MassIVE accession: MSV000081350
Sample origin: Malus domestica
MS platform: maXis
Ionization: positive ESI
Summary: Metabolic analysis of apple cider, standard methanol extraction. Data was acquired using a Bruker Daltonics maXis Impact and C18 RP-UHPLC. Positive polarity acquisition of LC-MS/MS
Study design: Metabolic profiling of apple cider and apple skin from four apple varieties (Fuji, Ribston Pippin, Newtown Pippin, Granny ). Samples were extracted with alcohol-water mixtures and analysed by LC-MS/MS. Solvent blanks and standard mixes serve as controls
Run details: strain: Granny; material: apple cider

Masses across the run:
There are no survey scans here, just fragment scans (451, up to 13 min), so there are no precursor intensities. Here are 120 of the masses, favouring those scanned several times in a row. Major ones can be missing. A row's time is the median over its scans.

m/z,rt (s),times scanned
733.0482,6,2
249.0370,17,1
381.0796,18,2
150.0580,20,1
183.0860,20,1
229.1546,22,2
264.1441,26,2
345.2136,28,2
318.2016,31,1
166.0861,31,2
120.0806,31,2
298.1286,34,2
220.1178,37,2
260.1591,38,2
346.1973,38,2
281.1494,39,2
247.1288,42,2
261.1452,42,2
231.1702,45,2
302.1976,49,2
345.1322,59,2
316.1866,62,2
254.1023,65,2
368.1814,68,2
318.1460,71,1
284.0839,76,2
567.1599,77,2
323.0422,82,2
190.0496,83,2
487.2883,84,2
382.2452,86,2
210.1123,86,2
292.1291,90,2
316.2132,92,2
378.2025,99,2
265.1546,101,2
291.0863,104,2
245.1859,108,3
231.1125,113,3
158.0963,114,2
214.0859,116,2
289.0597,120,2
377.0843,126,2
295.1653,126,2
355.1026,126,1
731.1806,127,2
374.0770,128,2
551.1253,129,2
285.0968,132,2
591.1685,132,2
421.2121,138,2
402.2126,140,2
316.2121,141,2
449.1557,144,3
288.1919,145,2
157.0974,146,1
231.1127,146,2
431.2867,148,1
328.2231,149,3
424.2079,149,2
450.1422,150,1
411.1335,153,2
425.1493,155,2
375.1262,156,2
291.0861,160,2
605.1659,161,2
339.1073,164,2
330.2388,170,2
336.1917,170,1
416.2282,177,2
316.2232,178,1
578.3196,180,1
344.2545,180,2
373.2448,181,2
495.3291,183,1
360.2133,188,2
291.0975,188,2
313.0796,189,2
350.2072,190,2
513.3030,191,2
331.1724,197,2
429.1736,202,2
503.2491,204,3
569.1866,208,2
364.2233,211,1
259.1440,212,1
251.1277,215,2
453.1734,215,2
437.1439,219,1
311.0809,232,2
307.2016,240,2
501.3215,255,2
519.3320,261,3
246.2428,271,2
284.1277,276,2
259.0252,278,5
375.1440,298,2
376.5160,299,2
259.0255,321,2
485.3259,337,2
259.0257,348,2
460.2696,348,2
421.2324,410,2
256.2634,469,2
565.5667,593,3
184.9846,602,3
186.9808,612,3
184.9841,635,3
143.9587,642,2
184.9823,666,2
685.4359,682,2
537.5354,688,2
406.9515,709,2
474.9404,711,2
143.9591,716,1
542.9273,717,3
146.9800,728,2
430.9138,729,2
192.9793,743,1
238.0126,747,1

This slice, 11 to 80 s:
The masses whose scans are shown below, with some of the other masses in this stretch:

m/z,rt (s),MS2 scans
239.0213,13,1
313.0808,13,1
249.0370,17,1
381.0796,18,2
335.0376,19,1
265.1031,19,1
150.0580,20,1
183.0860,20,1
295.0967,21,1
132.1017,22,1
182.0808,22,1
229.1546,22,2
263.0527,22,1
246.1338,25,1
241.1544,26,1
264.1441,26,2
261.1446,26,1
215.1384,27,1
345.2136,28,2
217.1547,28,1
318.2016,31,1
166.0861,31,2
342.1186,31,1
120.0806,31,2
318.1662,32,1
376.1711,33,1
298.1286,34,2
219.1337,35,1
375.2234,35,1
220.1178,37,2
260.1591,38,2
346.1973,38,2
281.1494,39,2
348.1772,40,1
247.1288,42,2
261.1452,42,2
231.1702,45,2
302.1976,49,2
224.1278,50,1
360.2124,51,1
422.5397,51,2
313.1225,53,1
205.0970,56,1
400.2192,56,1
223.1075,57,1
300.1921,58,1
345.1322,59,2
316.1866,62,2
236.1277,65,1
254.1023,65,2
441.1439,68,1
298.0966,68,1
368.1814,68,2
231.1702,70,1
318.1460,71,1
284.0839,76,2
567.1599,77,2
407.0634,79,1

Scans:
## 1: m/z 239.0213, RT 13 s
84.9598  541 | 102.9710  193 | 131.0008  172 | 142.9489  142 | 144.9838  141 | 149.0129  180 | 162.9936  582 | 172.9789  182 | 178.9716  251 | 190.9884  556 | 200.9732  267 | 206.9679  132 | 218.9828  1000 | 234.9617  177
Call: Likely inorganic or metal-containing ion.

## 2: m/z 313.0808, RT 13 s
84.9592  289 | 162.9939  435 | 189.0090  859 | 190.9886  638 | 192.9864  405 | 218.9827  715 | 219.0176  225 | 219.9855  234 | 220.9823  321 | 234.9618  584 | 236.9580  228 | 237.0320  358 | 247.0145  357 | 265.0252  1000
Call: Likely metal adduct ion. A better scan would help confirm this.

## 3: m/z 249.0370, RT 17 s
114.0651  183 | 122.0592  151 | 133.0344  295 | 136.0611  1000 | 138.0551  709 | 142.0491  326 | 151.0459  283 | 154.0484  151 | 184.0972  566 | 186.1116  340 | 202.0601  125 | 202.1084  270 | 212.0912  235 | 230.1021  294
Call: No confident match or formula.

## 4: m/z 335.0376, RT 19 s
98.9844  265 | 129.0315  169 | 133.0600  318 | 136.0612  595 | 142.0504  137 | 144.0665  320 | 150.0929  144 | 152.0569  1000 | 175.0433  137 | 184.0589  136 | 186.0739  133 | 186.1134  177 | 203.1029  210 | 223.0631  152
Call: Small ions: 136.0612 C5H6N5+. Commonly read as 136.0612 (protonated adenine), though other structures fit.

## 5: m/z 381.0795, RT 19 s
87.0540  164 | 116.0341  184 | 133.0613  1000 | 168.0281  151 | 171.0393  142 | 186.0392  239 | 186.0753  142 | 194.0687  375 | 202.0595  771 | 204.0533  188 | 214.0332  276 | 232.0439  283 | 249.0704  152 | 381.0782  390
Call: Small ions: 171.0393 C6H7N2O4+, 116.0341 C4H6NO3+.

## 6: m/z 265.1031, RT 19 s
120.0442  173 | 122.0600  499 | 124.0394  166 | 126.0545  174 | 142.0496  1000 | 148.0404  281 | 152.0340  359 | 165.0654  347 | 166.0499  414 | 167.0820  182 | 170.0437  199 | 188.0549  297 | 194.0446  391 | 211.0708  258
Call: Ion C9H17N2O7+, likely [M+H]+ of C9H16N2O7; structure open.
Annotated peaks:
  211.0708 = C9H11N2O4+ (loss of 3 H2O)
  194.0446 = C9H8NO4+
  188.0549 = C7H10NO5+ (loss of C2H7NO2)
  170.0437 = C7H8NO4+
  167.0820 = C8H11N2O2+
  166.0499 = C8H8NO3+
  165.0654 = C8H9N2O2+
  152.0340 = C7H6NO3+
  142.0496 = C6H8NO3+
  126.0545 = C6H8NO2+
  124.0394 = C6H6NO2+
  122.0600 = C7H8NO+
  120.0442 = C7H6NO+

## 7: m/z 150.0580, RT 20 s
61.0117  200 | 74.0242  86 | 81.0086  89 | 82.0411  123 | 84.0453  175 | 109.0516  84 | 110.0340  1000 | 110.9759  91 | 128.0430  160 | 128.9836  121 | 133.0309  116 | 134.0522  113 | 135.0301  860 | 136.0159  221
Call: The ion is C5H12NO2S+. Much of the strong signal is not assigned to this ion.

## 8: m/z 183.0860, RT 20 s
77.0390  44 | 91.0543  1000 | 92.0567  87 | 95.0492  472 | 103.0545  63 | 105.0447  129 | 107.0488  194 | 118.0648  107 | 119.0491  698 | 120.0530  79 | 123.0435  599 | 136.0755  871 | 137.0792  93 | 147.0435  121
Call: The ion is C6H15O6+. Much of the strong signal is not assigned to this ion.

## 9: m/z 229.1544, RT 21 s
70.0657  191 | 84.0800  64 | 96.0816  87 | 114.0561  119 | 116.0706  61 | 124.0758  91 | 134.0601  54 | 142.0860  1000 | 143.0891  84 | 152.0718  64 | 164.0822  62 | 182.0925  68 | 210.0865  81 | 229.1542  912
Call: Tentatively Tmap, CC(C(=O)N1CCCC1C(=O)[O-])[N+](C)(C)C (C11H21N2O3, [M]+).
Annotated peaks:
  229.1542 = C11H21N2O3+ (precursor)
  142.0860 = C7H12NO2+ (loss of C4H9NO)
  134.0601 = C8H8NO+
  124.0758 = C7H10NO+
  116.0706 = C5H10NO2+
  96.0816 = C6H10N+
  84.0800 = C5H10N+
  70.0657 = C4H8N+
Ranked candidates for C11H20N2O3 [M]+:
  0.57 Tmap, CC(C(=O)N1CCCC1C(=O)[O-])[N+](C)(C)C
  0.43 something else

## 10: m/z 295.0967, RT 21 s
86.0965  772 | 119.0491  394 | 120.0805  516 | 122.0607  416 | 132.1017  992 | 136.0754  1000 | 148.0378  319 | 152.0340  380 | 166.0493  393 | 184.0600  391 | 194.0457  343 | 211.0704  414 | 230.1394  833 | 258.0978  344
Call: Tentative composition C10H19N2O6S+. This spectrum alone may not be enough to confirm it.
Annotated peaks:
  211.0704 = C9H11N2O4+
  184.0600 = C8H10NO4+
  166.0493 = C8H8NO3+
  152.0340 = C7H6NO3+
  136.0754 = C8H10NO+
  132.1017 = C6H14NO2+
  122.0607 = C7H8NO+
  120.0805 = C8H10N+
  119.0491 = C8H7O+
  86.0965 = C5H12N+

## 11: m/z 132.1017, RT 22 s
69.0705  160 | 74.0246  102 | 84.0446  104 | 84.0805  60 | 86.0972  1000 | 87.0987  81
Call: Tentatively Leucine, CC(C)CC(N)C(=O)O or a related isomer (C6H13NO2, [M+H]+). Likely class: Carboxylic acids and derivatives.
Annotated peaks:
  86.0972 = C5H12N+ (loss of CH2O2)
  84.0805 = C5H10N+ (loss of CH4O2)
  84.0446 = C4H6NO+
  74.0246 = C2H4NO2+ (loss of C4H10)
  69.0705 = C5H9+ (loss of CH5NO2)

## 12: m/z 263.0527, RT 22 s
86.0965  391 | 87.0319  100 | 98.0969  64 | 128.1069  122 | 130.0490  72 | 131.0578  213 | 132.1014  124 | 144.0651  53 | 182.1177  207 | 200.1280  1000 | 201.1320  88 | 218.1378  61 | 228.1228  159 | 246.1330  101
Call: Small ions: 144.0651 C6H10NO3+, 86.0965 C5H12N+. Commonly read as 86.0965 (leucine or isoleucine immonium), though other structures fit.

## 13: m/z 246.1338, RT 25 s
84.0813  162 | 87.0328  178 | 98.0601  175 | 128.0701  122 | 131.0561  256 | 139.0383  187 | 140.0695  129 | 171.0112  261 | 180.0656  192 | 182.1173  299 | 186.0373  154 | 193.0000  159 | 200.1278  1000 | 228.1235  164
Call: Ion C11H20NO5+, likely [M+H]+ of C11H19NO5; structure open.
Annotated peaks:
  228.1235 = C11H18NO4+ (loss of H2O)
  200.1278 = C10H18NO3+ (loss of CH2O2)
  182.1173 = C10H16NO2+ (loss of CH2O2 + H2O)
  180.0656 = C9H10NO3+
  140.0695 = C7H10NO2+
  128.0701 = C6H10NO2+
  98.0601 = C5H8NO+
  84.0813 = C5H10N+

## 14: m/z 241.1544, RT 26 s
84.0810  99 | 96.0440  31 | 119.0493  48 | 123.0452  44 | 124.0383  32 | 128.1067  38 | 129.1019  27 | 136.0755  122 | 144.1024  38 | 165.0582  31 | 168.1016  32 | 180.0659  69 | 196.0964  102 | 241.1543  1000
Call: Tentative composition C12H21N2O3+.
Annotated peaks:
  241.1543 = C12H21N2O3+ (precursor)
  196.0964 = C10H14NO3+ (loss of C2H7N)
  168.1016 = C9H14NO2+ (loss of C3H7NO)
  144.1024 = C7H14NO2+ (loss of C5H7NO)
  136.0755 = C8H10NO+
  129.1019 = C6H13N2O+
  128.1067 = C7H14NO+
  124.0383 = C6H6NO2+
  119.0493 = C8H7O+
  96.0440 = C5H6NO+
  84.0810 = C5H10N+

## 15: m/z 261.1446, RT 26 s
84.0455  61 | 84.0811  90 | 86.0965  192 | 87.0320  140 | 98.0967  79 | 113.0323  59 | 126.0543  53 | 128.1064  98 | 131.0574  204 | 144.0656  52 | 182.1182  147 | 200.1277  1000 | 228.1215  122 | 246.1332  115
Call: Tentative composition C11H21N2O5+.
Annotated peaks:
  200.1277 = C10H18NO3+ (loss of CH3NO2)
  182.1182 = C10H16NO2+ (loss of CH5NO3)
  144.0656 = C6H10NO3+
  128.1064 = C7H14NO+
  126.0543 = C6H8NO2+
  98.0967 = C6H12N+
  86.0965 = C5H12N+
  84.0811 = C5H10N+

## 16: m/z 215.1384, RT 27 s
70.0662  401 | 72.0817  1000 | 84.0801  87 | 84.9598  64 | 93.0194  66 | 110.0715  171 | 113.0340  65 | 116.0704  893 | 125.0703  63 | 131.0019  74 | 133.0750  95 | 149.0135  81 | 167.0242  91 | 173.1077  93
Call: Ion C10H19N2O3+, likely [M+H]+ of C10H18N2O3; structure open. Likely class: Carboxylic acids and derivatives. A better scan would help confirm this.
Annotated peaks:
  133.0750 = C8H9N2+
  125.0703 = C6H9N2O+ (loss of C4H10O2)
  116.0704 = C5H10NO2+ (loss of C5H9NO)
  113.0340 = C4H5N2O2+
  84.0801 = C5H10N+
  72.0817 = C4H10N+

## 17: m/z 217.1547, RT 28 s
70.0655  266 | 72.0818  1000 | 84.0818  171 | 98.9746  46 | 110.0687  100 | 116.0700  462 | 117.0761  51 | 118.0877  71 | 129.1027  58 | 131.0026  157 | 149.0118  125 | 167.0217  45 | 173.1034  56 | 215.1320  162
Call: The ion is C10H21N2O3+. A better scan would help confirm this.

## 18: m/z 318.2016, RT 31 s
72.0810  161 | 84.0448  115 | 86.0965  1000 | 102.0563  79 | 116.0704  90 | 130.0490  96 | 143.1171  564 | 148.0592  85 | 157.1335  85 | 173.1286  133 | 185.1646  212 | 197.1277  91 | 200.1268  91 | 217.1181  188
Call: Ion C14H28N3O5+, likely [M+H]+ of C14H27N3O5; structure open. A better scan would help confirm this.
Annotated peaks:
  217.1181 = C9H17N2O4+
  197.1277 = C10H17N2O2+
  185.1646 = C10H21N2O+
  173.1286 = C8H17N2O2+
  157.1335 = C8H17N2O+
  143.1171 = C7H15N2O+
  130.0490 = C5H8NO3+
  116.0704 = C5H10NO2+
  86.0965 = C5H12N+
  84.0448 = C4H6NO+
  72.0810 = C4H10N+
Ranked candidates for C14H27N3O5 [M+H]+:
  0.16 Leu-Val-Ser, CC(C)CC(N)C(=O)NC(C(=O)NC(CO)C(=O)O)C(C)C
  0.07 Leu-Ser-Val, CC(C)CC(N)C(=O)NC(CO)C(=O)NC(C(=O)O)C(C)C
  0.04 Ser-Leu-Val, CC(C)CC(NC(=O)C(N)CO)C(=O)NC(C(=O)O)C(C)C
  0.04 Val-Leu-Ser, CC(C)CC(NC(=O)C(N)C(C)C)C(=O)NC(CO)C(=O)O
  0.04 Ile-Val-Ser, CCC(C)C(N)C(=O)NC(C(=O)NC(CO)C(=O)O)C(C)C
  0.65 something else

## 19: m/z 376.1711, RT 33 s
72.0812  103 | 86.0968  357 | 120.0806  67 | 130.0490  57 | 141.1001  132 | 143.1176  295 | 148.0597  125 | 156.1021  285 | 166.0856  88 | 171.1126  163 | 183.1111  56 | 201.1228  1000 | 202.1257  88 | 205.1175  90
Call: Ion C15H26N3O8+, likely [M+H]+ of C15H25N3O8; structure open. Likely class: Polypeptides.
Annotated peaks:
  205.1175 = C8H17N2O4+
  201.1228 = C9H17N2O3+
  171.1126 = C8H15N2O2+
  166.0856 = C9H12NO2+
  156.1021 = C8H14NO2+
  148.0597 = C5H10NO4+
  143.1176 = C7H15N2O+
  130.0490 = C5H8NO3+
  120.0806 = C8H10N+
  86.0968 = C5H12N+
  72.0812 = C4H10N+
Ranked candidates for C15H25N3O8 [M+H]+:
  0.15 Asp-Ile-Glu, CCC(C)C(NC(=O)C(N)CC(=O)O)C(=O)NC(CCC(=O)O)C(=O)O
  0.04 Asp-Leu-Glu, CC(C)CC(NC(=O)C(N)CC(=O)O)C(=O)NC(CCC(=O)O)C(=O)O
  0.81 something else

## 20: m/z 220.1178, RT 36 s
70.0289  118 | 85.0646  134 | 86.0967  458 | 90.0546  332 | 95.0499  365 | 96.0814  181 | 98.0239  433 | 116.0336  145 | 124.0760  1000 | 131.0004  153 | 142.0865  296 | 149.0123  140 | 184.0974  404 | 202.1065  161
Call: Tentatively pantothenic acid, CC(C)(CO)C(O)C(=O)NCCC(=O)O (C9H17NO5, [M+H]+).
Annotated peaks:
  202.1065 = C9H16NO4+ (loss of H2O)
  184.0974 = C9H14NO3+ (loss of 2 H2O)
  142.0865 = C7H12NO2+ (loss of C2H6O3)
  124.0760 = C7H10NO+
  116.0336 = C4H6NO3+
  98.0239 = C4H4NO2+
  96.0814 = C6H10N+
  95.0499 = C6H7O+
  90.0546 = C3H8NO2+
  86.0967 = C5H12N+
  85.0646 = C5H9O+
  70.0289 = C3H4NO+
Ranked candidates for C9H17NO5 [M+H]+:
  0.64 pantothenic acid, CC(C)(CO)C(O)C(=O)NCCC(=O)O
  0.08 3-[(3,5-dihydroxy-3-methylpentanoyl)amino]propanoic acid, CC(O)(CCO)CC(=O)NCCC(=O)O
  0.04 3-[(2,4-dihydroxy-4-methylpentanoyl)amino]propanoic acid, CC(C)(O)CC(O)C(=O)NCCC(=O)O
  0.04 3-[(2,5-dihydroxy-4-methylpentanoyl)amino]propanoic acid, CC(CO)CC(O)C(=O)NCCC(=O)O
  0.20 something else

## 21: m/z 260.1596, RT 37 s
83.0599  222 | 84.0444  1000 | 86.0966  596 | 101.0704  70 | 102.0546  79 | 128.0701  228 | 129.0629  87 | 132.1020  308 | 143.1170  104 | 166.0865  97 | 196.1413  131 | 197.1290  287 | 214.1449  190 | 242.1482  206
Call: Tentatively Gln-Leu, CC(C)CC(NC(=O)C(N)CCC(N)=O)C(=O)O or a related isomer (C11H21N3O4, [M+H]+). Likely class: Carboxylic acids and derivatives.
Annotated peaks:
  197.1290 = C10H17N2O2+ (loss of CH5NO2)
  166.0865 = C9H12NO2+
  143.1170 = C7H15N2O+
  132.1020 = C6H14NO2+
  128.0701 = C6H10NO2+
  102.0546 = C4H8NO2+
  101.0704 = C4H9N2O+
  86.0966 = C5H12N+
  84.0444 = C4H6NO+
  83.0599 = C4H7N2+

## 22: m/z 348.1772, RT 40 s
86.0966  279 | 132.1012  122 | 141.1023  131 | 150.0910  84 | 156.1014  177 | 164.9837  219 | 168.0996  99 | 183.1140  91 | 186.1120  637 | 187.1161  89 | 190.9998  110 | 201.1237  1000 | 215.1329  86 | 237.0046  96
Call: Ion C14H26N3O7+, likely [M+H]+ of C14H25N3O7; structure open. Likely class: Polypeptides.
Annotated peaks:
  201.1237 = C9H17N2O3+
  186.1120 = C9H16NO3+
  156.1014 = C8H14NO2+
  150.0910 = C9H12NO+
  141.1023 = C7H13N2O+
  132.1012 = C6H14NO2+
  86.0966 = C5H12N+

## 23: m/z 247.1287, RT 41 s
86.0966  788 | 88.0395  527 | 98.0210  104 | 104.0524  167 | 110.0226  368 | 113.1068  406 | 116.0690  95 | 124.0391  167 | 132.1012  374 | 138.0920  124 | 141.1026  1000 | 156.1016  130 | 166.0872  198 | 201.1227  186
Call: Tentatively aspartylleucine, CC(C)CC(NC(=O)C(N)CC(=O)O)C(=O)O or a related isomer (C10H18N2O5, [M+H]+). Likely class: Carboxylic acids and derivatives.
Annotated peaks:
  201.1227 = C9H17N2O3+ (loss of CH2O2)
  156.1016 = C8H14NO2+ (loss of C2H5NO3)
  141.1026 = C7H13N2O+
  138.0920 = C8H12NO+
  132.1012 = C6H14NO2+
  124.0391 = C6H6NO2+
  113.1068 = C6H13N2+
  110.0226 = C5H4NO2+
  88.0395 = C3H6NO2+
  86.0966 = C5H12N+

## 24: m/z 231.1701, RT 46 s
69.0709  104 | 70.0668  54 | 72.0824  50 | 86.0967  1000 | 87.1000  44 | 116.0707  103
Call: Ion C11H23N2O3+, likely [M+H]+ of C11H22N2O3; structure open. Likely class: Carboxylic acids and derivatives. A better scan would help confirm this.
Annotated peaks:
  116.0707 = C5H10NO2+
  86.0967 = C5H12N+
Ranked candidates for C11H22N2O3 [M+H]+:
  0.10 Leucylvaline, CC(C)CC(N)C(=O)NC(C(=O)O)C(C)C
  0.90 something else

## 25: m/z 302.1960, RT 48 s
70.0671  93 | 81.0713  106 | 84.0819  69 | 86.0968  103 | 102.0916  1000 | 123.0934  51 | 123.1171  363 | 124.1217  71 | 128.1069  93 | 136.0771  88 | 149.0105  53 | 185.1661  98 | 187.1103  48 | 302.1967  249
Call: The ion is C15H28NO5+. A better scan would help confirm this.
Annotated peaks:
  302.1967 = C15H28NO5+ (precursor)
  128.1069 = C7H14NO+
  123.1171 = C9H15+
  102.0916 = C5H12NO+
  86.0968 = C5H12N+
Ranked candidates for C15H27NO5 [M+H]+:
  0.12 CC1(C)CC(OC(=O)CCC(=O)O)CC(C)(C)N1CCO
  0.88 something else

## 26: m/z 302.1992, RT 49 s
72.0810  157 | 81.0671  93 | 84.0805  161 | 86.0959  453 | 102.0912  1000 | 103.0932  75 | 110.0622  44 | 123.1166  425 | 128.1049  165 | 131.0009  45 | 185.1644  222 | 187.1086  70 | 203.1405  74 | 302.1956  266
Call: Small ions: 123.1166 C9H15+, 102.0912 C5H12NO+, 86.0959 C5H12N+, 84.0805 C5H10N+, 72.0810 C4H10N+. Commonly read as 86.0959 (leucine or isoleucine immonium), 84.0805 (lysine or pipecolate immonium), though other structures fit. Formula candidates: C14H29N3O2P+ 0.60. The first would be C14H28N3O2P as [M+H]+.

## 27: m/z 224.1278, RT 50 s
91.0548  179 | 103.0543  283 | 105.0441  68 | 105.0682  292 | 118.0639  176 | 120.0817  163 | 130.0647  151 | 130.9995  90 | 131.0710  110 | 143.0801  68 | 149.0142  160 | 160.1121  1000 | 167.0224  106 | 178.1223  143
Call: Neutral losses: CH2O2 to 178.1223, CH2O2 + H2O to 160.1121. Small ions: 160.1121 C11H14N+, 103.0543 C8H7+. Formula candidates: C12H18NO3+ 0.36. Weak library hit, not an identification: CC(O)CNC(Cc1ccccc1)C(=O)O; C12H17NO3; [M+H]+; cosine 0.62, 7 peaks.

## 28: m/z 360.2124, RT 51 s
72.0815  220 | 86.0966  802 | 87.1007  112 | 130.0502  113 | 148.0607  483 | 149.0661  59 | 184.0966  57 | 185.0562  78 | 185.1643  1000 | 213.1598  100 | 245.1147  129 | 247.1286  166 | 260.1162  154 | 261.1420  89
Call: Ion C16H30N3O6+, likely [M+H]+ of C16H29N3O6; structure open. Likely class: Polypeptides.
Annotated peaks:
  260.1162 = C14H16N2O3+•
  247.1286 = C10H19N2O5+
  245.1147 = C13H15N3O2+•
  213.1598 = C11H21N2O2+
  185.1643 = C10H21N2O+
  185.0562 = C7H9N2O4+
  184.0966 = C9H14NO3+
  148.0607 = C5H10NO4+
  130.0502 = C5H8NO3+
  86.0966 = C5H12N+
  72.0815 = C4H10N+
Ranked candidates for C16H29N3O6 [M+H]+:
  0.18 Leu-Val-Glu, CC(C)CC(N)C(=O)NC(C(=O)NC(CCC(=O)O)C(=O)O)C(C)C
  0.09 Ile-Val-Glu, CCC(C)C(N)C(=O)NC(C(=O)NC(CCC(=O)O)C(=O)O)C(C)C
  0.04 Val-Leu-Glu, CC(C)CC(NC(=O)C(N)C(C)C)C(=O)NC(CCC(=O)O)C(=O)O
  0.69 something else

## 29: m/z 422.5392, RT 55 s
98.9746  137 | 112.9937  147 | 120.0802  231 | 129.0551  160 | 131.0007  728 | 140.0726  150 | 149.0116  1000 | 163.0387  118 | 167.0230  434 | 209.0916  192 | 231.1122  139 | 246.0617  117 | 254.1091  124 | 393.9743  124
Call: Small ions: 120.0802 C8H10N+. Commonly read as 120.0802 (phenylalanine immonium), though other structures fit.

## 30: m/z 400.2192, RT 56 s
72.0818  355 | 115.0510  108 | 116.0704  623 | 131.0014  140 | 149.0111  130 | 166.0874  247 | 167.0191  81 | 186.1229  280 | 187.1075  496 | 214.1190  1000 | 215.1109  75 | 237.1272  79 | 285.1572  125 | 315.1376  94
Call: Tentative composition C17H30N5O6+.
Annotated peaks:
  214.1190 = C9H16N3O3+
  187.1075 = C8H15N2O3+
  186.1229 = C8H16N3O2+
  167.0191 = C5H3N4O3+
  116.0704 = C5H10NO2+
  115.0510 = C4H7N2O2+
Ranked candidates for C17H29N5O6 [M+H]+:
  0.05 CC(NC(=O)C(NC(=O)C(N)CC(N)=O)C(C)C)C(=O)N1CCCC1C(=O)O (in silico)
  0.04 CCC(C)C(NC(=O)CNC(N)=O)C(=O)NC(C)C(=O)N1CCCC1C(=O)O (in silico)
  0.03 CC(NC(=O)C(CC(N)=O)NC(=O)C(N)C(C)C)C(=O)N1CCCC1C(=O)O (in silico)
  0.88 something else

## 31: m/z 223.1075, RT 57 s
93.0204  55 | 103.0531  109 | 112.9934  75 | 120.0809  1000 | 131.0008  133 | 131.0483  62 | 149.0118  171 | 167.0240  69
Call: Tentatively Glycyl-phenylalanine, NCC(=O)NC(Cc1ccccc1)C(=O)O or a related isomer (C11H14N2O3, [M+H]+).
Annotated peaks:
  131.0483 = C9H7O+ (loss of C2H8N2O2)
  120.0809 = C8H10N+

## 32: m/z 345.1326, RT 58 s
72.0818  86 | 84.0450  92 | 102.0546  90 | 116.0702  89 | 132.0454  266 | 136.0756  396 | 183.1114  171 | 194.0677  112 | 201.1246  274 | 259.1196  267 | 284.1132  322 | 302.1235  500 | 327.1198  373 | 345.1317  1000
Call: Small ions: 136.0756 C8H10NO+, 116.0702 C5H10NO2+, 102.0546 C4H8NO2+. Commonly read as 136.0756 (tyrosine immonium), though other structures fit.

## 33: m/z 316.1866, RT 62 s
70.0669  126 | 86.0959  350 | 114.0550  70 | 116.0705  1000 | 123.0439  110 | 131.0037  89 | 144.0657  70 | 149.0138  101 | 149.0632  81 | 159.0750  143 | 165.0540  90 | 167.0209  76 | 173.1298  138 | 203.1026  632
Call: Tentatively Leu-Ser-Pro, CC(C)CC(N)C(=O)NC(CO)C(=O)N1CCCC1C(=O)O or a related isomer (C14H25N3O5, [M+H]+).
Annotated peaks:
  203.1026 = C8H15N2O4+
  165.0540 = C9H9O3+
  144.0657 = C6H10NO3+
  123.0439 = C7H7O2+
  116.0705 = C5H10NO2+
  114.0550 = C5H8NO2+
  86.0959 = C5H12N+
Ranked candidates for C14H25N3O5 [M+H]+:
  0.24 Leu-Ser-Pro, CC(C)CC(N)C(=O)NC(CO)C(=O)N1CCCC1C(=O)O
  0.09 Ile-Ser-Pro, CCC(C)C(N)C(=O)NC(CO)C(=O)N1CCCC1C(=O)O
  0.67 something else

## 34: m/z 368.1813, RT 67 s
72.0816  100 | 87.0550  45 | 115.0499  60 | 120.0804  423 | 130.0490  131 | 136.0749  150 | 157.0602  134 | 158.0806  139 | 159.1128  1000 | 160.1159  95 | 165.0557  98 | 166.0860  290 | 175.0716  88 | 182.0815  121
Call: Tentative composition C17H26N3O6+.
Annotated peaks:
  182.0815 = C9H12NO3+
  175.0716 = C6H11N2O4+
  166.0860 = C9H12NO2+
  159.1128 = C7H15N2O2+
  158.0806 = C7H12NO3+
  157.0602 = C6H9N2O3+
  136.0749 = C8H10NO+
  130.0490 = C5H8NO3+
  120.0804 = C8H10N+
  115.0499 = C4H7N2O2+
  87.0550 = C3H7N2O+
  72.0816 = C4H10N+

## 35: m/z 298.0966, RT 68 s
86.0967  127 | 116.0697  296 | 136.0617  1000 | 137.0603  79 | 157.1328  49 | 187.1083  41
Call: Likely 5'-methylthioadenosine, CSCC1OC(n2cnc3c(N)ncnc32)C(O)C1O (C11H15N5O3S, [M+H]+). Likely class: 5'-deoxyribonucleosides.
Annotated peaks:
  137.0603 = C8H9O2+
  136.0617 = C5H6N5+ protonated adenine
  116.0697 = C5H10NO2+
  86.0967 = C5H12N+
Ranked candidates for C11H15N5O3S [M+H]+:
  0.82 5'-methylthioadenosine, CSCC1OC(n2cnc3c(N)ncnc32)C(O)C1O
  0.18 something else

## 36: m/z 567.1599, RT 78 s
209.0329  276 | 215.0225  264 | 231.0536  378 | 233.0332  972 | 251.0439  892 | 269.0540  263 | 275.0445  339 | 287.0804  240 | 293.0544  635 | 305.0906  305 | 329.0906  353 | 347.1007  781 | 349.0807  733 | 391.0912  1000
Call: Formula candidates: C24H33NaO12P+ 0.15.

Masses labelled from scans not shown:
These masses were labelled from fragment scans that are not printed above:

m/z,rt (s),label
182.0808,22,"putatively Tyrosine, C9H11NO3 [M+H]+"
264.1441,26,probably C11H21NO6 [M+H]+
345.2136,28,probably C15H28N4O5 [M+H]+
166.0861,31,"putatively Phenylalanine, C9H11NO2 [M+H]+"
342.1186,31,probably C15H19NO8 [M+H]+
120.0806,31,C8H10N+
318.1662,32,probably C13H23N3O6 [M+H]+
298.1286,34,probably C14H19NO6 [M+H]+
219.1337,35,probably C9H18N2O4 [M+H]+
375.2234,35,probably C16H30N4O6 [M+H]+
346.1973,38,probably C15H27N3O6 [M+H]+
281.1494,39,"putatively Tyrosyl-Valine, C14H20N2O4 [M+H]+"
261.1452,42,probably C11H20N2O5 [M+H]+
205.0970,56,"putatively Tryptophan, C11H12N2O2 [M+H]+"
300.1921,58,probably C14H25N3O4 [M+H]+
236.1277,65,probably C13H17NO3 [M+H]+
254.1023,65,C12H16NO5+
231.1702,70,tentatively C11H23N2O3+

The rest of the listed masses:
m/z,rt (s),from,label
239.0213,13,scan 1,probably an inorganic or metal-containing ion
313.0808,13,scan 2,probably a metal adduct ion
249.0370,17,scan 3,not assigned
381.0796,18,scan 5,not assigned
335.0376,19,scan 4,not assigned
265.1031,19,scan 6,probably C9H16N2O7 [M+H]+
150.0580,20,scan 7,probably C5H12NO2S+ (the spectrum may be mixed)
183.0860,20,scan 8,probably C6H15O6+ (the spectrum may be mixed)
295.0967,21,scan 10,tentatively C10H19N2O6S+
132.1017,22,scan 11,"tentatively Leucine or an isomer, C6H13NO2 [M+H]+"
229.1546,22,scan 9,"tentatively Tmap, C11H21N2O3 [M]+"
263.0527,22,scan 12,not assigned
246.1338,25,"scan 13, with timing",probably [M+H-H2O]+ of the molecule that gives 264.1441 (C11H21NO6)
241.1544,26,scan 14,tentatively C12H21N2O3+
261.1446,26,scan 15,tentatively C11H21N2O5+
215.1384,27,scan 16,probably C10H18N2O3 [M+H]+
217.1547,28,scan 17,probably C10H21N2O3+
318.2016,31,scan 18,probably C14H27N3O5 [M+H]+
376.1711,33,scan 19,probably C15H25N3O8 [M+H]+
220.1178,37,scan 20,"tentatively pantothenic acid, C9H17NO5 [M+H]+"
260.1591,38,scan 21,"tentatively Gln-Leu or an isomer, C11H21N3O4 [M+H]+"
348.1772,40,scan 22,probably C14H25N3O7 [M+H]+
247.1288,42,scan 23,"tentatively aspartylleucine or an isomer, C10H18N2O5 [M+H]+"
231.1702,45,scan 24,probably C11H22N2O3 [M+H]+
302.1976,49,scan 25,probably C15H28NO5+
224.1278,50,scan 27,not assigned
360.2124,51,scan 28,probably C16H29N3O6 [M+H]+
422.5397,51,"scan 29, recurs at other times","not assigned (perhaps background, or a peak's tail)"
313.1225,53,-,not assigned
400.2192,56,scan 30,tentatively C17H30N5O6+
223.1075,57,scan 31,"tentatively Glycyl-phenylalanine or an isomer, C11H14N2O3 [M+H]+"
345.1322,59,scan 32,not assigned
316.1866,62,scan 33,"tentatively Leu-Ser-Pro or an isomer, C14H25N3O5 [M+H]+"
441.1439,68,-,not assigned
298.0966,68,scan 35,"likely 5'-methylthioadenosine, C11H15N5O3S [M+H]+"
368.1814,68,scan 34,tentatively C17H26N3O6+
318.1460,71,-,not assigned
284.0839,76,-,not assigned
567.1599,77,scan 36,not assigned
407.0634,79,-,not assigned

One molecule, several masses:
- At 26 s, 2 masses probably come from one molecule, C11H21NO6: 264.1441 [M+H]+ and 246.1338 [M+H-H2O]+.